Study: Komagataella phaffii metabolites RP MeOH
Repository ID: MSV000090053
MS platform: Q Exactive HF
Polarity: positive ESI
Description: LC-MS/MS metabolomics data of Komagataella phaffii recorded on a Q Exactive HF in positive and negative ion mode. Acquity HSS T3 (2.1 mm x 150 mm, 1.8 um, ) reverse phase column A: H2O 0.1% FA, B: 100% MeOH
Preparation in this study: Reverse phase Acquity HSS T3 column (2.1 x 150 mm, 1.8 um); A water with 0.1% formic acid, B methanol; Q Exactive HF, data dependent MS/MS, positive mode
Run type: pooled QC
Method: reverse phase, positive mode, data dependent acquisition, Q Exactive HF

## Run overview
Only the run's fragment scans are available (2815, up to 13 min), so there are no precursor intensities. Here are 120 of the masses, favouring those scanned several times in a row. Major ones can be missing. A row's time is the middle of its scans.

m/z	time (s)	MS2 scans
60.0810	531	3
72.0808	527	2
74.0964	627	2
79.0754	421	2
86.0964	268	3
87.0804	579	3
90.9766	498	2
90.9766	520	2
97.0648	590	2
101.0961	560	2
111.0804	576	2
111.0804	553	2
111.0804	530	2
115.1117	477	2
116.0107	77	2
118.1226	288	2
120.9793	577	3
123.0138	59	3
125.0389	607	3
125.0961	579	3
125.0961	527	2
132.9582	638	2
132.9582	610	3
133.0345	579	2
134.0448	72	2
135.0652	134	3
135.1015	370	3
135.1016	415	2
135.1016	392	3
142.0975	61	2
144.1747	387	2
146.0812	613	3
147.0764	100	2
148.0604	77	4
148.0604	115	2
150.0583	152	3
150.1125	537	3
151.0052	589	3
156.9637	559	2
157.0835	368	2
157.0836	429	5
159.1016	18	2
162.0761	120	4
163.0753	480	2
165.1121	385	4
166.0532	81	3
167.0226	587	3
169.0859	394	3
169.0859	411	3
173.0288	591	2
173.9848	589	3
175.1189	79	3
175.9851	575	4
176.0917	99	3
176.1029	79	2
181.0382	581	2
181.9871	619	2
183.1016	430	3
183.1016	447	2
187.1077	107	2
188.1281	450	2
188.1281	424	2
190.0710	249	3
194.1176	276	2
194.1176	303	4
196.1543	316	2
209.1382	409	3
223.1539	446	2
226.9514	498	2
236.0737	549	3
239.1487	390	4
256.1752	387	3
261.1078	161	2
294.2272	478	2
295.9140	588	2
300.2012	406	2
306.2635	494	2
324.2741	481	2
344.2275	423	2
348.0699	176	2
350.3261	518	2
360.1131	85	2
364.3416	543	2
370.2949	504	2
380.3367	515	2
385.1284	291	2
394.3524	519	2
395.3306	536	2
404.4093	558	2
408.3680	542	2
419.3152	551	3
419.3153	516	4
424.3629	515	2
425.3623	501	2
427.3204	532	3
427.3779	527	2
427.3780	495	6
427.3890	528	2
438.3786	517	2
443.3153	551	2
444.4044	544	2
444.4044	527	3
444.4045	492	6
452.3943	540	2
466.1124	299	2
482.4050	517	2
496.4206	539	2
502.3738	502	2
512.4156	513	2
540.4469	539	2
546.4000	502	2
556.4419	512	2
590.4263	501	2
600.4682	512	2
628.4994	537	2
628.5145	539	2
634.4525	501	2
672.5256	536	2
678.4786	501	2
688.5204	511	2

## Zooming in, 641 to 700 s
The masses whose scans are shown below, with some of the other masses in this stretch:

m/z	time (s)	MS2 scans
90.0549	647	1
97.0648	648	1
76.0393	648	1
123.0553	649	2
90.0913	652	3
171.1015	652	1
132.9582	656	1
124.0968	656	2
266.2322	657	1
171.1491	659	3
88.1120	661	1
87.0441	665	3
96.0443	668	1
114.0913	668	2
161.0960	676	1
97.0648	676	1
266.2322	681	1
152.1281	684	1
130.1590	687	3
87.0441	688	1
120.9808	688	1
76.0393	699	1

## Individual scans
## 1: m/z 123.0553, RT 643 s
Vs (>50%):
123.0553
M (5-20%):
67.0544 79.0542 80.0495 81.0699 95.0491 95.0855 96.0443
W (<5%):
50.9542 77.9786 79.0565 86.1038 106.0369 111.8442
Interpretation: Ion C6H7N2O+, likely [M+H]+ of C6H6N2O; structure open.

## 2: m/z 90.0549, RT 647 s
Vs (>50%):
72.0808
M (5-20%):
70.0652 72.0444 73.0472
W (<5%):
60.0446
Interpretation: Composition C3H8NO2+; not identified further. Possibly formed in the source.

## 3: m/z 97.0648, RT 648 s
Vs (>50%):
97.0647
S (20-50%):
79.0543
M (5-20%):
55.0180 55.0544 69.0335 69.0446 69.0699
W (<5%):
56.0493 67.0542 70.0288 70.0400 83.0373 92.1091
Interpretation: Ion C6H9O+, likely [M+H]+ of C6H8O; structure open.
Possible structures for C6H8O [M+H]+ (probability): 2-cyclohexen-1-one, O=C1C=CCCC1, p=0.10; 3-methyl-2-cyclopenten-1-one, CC1=CC(=O)CC1, p=0.10; CC1=CCCC1=O, p=0.06; other, p=0.74
Fragment ions: m/z 55.0180 C3H3O+; m/z 55.0544 C4H7+; m/z 67.0542 C5H7+; m/z 69.0335 C4H5O+; m/z 69.0699 C5H9+; m/z 79.0543 C6H7+; m/z 97.0647 precursor

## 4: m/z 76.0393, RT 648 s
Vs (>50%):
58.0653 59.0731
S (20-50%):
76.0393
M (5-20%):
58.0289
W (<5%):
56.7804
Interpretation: Composition C2H6NO2+; not identified further. Some main peaks are unassigned, so the spectrum may be mixed.

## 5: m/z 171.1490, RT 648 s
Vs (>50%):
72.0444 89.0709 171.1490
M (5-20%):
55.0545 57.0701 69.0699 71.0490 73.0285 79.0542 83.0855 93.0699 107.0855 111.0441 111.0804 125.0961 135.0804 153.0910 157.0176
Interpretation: Tentatively 3-Cyclohexyl-1,1-dimethylurea, CN(C)C(=O)NC1CCCCC1 or a related isomer (C9H18N2O, [M+H]+). A better scan would help confirm this.
Possible structures for C9H18N2O [M+H]+ (probability): 3-Cyclohexyl-1,1-dimethylurea, CN(C)C(=O)NC1CCCCC1, p=0.47; other, p=0.53
Fragment ions: m/z 55.0545 C4H7+; m/z 57.0701 C4H9+; m/z 69.0699 C5H9+; m/z 71.0490 C4H7O+; m/z 72.0444 C3H6NO+; m/z 79.0542 C6H7+; m/z 83.0855 C6H11+; m/z 89.0709 C3H9N2O+; m/z 93.0699 C7H9+; m/z 107.0855 C8H11+; m/z 111.0804 C7H11O+; m/z 125.0961 C8H13O+; m/z 171.1490 precursor

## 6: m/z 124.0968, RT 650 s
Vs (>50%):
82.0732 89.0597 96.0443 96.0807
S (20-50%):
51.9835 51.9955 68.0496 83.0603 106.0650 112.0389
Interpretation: Ion C4H14NO3+, likely [M+NH4]+ of C4H10O3; structure open.

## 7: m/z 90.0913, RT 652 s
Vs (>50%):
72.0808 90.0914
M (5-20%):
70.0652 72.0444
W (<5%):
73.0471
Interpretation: Tentatively Dimethylethanolamine, CN(C)CCO or a related isomer (C4H11NO, [M+H]+). Class: Organonitrogen compounds.
Possible structures for C4H11NO [M+H]+ (probability): Dimethylethanolamine, CN(C)CCO, p=0.44; other, p=0.56
Fragment ions: m/z 72.0808 C4H10N+; m/z 90.0914 precursor

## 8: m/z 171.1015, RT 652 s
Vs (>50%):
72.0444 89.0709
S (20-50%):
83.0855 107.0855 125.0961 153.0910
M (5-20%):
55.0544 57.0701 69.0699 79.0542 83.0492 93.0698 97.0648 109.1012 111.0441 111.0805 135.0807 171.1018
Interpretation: Ion C9H15O3+, likely [M+H]+ of C9H14O3; structure open.

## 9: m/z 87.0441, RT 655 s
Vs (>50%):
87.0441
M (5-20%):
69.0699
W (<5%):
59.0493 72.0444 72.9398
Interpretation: Ion C4H7O2+, likely [M+H]+ of C4H6O2; structure open.

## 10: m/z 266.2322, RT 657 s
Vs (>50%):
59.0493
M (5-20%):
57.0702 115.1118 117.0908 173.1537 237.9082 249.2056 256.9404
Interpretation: Tentatively Tri(propylene glycol) butyl ether, CCCCOCC(C)OCC(C)OCC(C)O or a related isomer (C13H28O4, [M+NH4]+). Class: Organooxygen compounds.
Possible structures for C13H28O4 [M+NH4]+ (probability): Tri(propylene glycol) butyl ether, CCCCOCC(C)OCC(C)OCC(C)O, p=0.19; 3-[3-(3-butoxypropoxy)propoxy]propan-1-ol, CCCCOCCCOCCCOCCCO, p=0.14; other, p=0.67
Fragment ions: m/z 57.0702 C4H9+; m/z 59.0493 C3H7O+; m/z 115.1118 C7H15O+; m/z 117.0908 C6H13O2+; m/z 173.1537 C10H21O2+; m/z 249.2056 C13H29O4+

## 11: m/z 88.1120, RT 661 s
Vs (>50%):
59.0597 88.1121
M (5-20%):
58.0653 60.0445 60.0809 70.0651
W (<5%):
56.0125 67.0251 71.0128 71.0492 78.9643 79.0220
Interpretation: Ion C5H14N+, likely [M+H]+ of C5H13N; structure open.

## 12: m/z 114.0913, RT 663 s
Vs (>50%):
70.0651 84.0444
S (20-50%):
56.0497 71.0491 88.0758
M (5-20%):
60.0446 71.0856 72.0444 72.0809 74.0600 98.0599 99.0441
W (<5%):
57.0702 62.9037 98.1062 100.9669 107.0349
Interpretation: Ion C6H12NO+, likely [M+H]+ of C6H11NO; structure open.
Fragment ions: m/z 56.0497 C3H6N+; m/z 60.0446 C2H6NO+; m/z 70.0651 C4H8N+; m/z 71.0491 C4H7O+; m/z 71.0856 C5H11+; m/z 72.0444 C3H6NO+; m/z 72.0809 C4H10N+; m/z 74.0600 C3H8NO+; m/z 84.0444 C4H6NO+; m/z 88.0758 C4H10NO+; m/z 98.0599 C5H8NO+

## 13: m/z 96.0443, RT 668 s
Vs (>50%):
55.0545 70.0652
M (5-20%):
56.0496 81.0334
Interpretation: Composition C5H6NO+; not identified further. Some main peaks are unassigned, so the spectrum may be mixed.

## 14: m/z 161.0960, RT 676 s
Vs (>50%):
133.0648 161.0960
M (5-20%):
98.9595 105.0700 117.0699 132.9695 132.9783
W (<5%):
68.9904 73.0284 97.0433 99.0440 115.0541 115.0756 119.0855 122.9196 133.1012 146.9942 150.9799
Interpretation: Ion formula probably C11H13O+. This spectrum alone may not be enough to confirm it.
Possible structures for C11H14O2 [M+H-H2O]+ (probability): Ethyl 3-phenylpropionate, CCOC(=O)CCc1ccccc1, p=0.31; other, p=0.69
Fragment ions: m/z 105.0700 C8H9+; m/z 115.0541 C9H7+; m/z 117.0699 C9H9+; m/z 119.0855 C9H11+; m/z 133.0648 C9H9O+; m/z 133.1012 C10H13+; m/z 161.0960 precursor

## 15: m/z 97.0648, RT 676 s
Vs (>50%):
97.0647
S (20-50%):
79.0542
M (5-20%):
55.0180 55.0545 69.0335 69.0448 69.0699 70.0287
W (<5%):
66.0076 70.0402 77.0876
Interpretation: Ion C6H9O+, likely [M+H]+ of C6H8O; structure open.
Possible structures for C6H8O [M+H]+ (probability): 2-cyclohexen-1-one, O=C1C=CCCC1, p=0.06; 3-methyl-2-cyclopenten-1-one, CC1=CC(=O)CC1, p=0.06; CC1=CCCC1=O, p=0.06; other, p=0.82
Fragment ions: m/z 55.0180 C3H3O+; m/z 55.0545 C4H7+; m/z 69.0335 C4H5O+; m/z 69.0699 C5H9+; m/z 79.0542 C6H7+; m/z 97.0647 precursor

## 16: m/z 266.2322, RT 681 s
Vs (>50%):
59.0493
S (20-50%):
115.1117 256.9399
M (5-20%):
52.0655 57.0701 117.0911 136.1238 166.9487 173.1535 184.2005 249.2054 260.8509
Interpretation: Tentatively Tri(propylene glycol) butyl ether, CCCCOCC(C)OCC(C)OCC(C)O or a related isomer (C13H28O4, [M+NH4]+). Class: Organooxygen compounds.
Possible structures for C13H28O4 [M+NH4]+ (probability): Tri(propylene glycol) butyl ether, CCCCOCC(C)OCC(C)OCC(C)O, p=0.18; 3-[3-(3-butoxypropoxy)propoxy]propan-1-ol, CCCCOCCCOCCCOCCCO, p=0.14; other, p=0.68
Fragment ions: m/z 57.0701 C4H9+; m/z 59.0493 C3H7O+; m/z 115.1117 C7H15O+; m/z 117.0911 C6H13O2+; m/z 173.1535 C10H21O2+; m/z 249.2054 C13H29O4+

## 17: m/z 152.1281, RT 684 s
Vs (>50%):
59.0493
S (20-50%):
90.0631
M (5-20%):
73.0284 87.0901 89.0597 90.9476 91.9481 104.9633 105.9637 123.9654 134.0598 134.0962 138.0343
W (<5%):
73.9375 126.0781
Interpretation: Ion formula probably C6H18NO3+. This spectrum alone may not be enough to confirm it.
Possible structures for C6H14O3 [M+NH4]+ (probability): 1,1'-oxydi-2-propanol, CC(O)COCC(C)O, p=0.06; poly(propylene glycol) macromolecule, CC(O)COC(C)CO, p=0.05; other, p=0.89
Fragment ions: m/z 59.0493 C3H7O+; m/z 73.0284 C3H5O2+; m/z 89.0597 C4H9O2+

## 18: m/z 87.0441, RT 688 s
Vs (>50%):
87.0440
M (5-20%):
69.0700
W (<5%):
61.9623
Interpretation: Composition C4H7O2+; not identified further. A better scan would help confirm this.

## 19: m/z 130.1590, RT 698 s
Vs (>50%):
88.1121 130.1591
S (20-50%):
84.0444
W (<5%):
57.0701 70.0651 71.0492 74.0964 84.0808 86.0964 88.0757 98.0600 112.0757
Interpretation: Composition C8H20N+; not identified further. Class: Organonitrogen compounds. A better scan would help confirm this.
Fragment ions: m/z 88.1121 C5H14N+; m/z 130.1591 precursor

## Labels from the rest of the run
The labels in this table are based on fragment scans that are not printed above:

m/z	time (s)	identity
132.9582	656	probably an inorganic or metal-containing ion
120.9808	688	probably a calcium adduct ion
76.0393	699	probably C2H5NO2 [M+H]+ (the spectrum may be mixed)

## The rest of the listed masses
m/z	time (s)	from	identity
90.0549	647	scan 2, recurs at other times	probably C3H8NO2+ (perhaps background, or a peak's tail)
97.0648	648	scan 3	probably C6H8O [M+H]+
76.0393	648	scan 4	probably C2H6NO2+ (the spectrum may be mixed)
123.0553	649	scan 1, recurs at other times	probably C6H6N2O [M+H]+ (perhaps background, or a peak's tail)
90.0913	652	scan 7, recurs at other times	tentatively Dimethylethanolamine or an isomer, C4H11NO [M+H]+ (perhaps background, or a peak's tail)
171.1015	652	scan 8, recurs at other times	probably C9H14O3 [M+H]+ (perhaps background, or a peak's tail)
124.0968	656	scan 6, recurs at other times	probably C4H10O3 [M+NH4]+ (perhaps background, or a peak's tail)
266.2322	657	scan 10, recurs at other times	tentatively Tri(propylene glycol) butyl ether or an isomer, C13H28O4 [M+NH4]+, usually a lab contaminant (perhaps background, or a peak's tail)
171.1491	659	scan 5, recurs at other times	tentatively 3-Cyclohexyl-1,1-dimethylurea or an isomer, C9H18N2O [M+H]+ (perhaps background, or a peak's tail)
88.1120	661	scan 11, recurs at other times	probably C5H13N [M+H]+ (perhaps background, or a peak's tail)
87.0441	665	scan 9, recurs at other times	probably C4H6O2 [M+H]+ (perhaps background, or a peak's tail)
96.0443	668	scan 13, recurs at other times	probably C5H6NO+ (the spectrum may be mixed) (perhaps background, or a peak's tail)
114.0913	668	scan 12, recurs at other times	probably C6H11NO [M+H]+ (perhaps background, or a peak's tail)
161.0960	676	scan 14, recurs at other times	tentatively C11H13O+ (perhaps background, or a peak's tail)
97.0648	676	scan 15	probably C6H8O [M+H]+
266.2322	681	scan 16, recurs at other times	tentatively Tri(propylene glycol) butyl ether or an isomer, C13H28O4 [M+NH4]+, usually a lab contaminant (perhaps background, or a peak's tail)
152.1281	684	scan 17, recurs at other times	tentatively C6H18NO3+ (perhaps background, or a peak's tail)
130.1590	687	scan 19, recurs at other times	probably C8H20N+ (perhaps background, or a peak's tail)
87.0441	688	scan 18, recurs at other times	probably C4H7O2+ (perhaps background, or a peak's tail)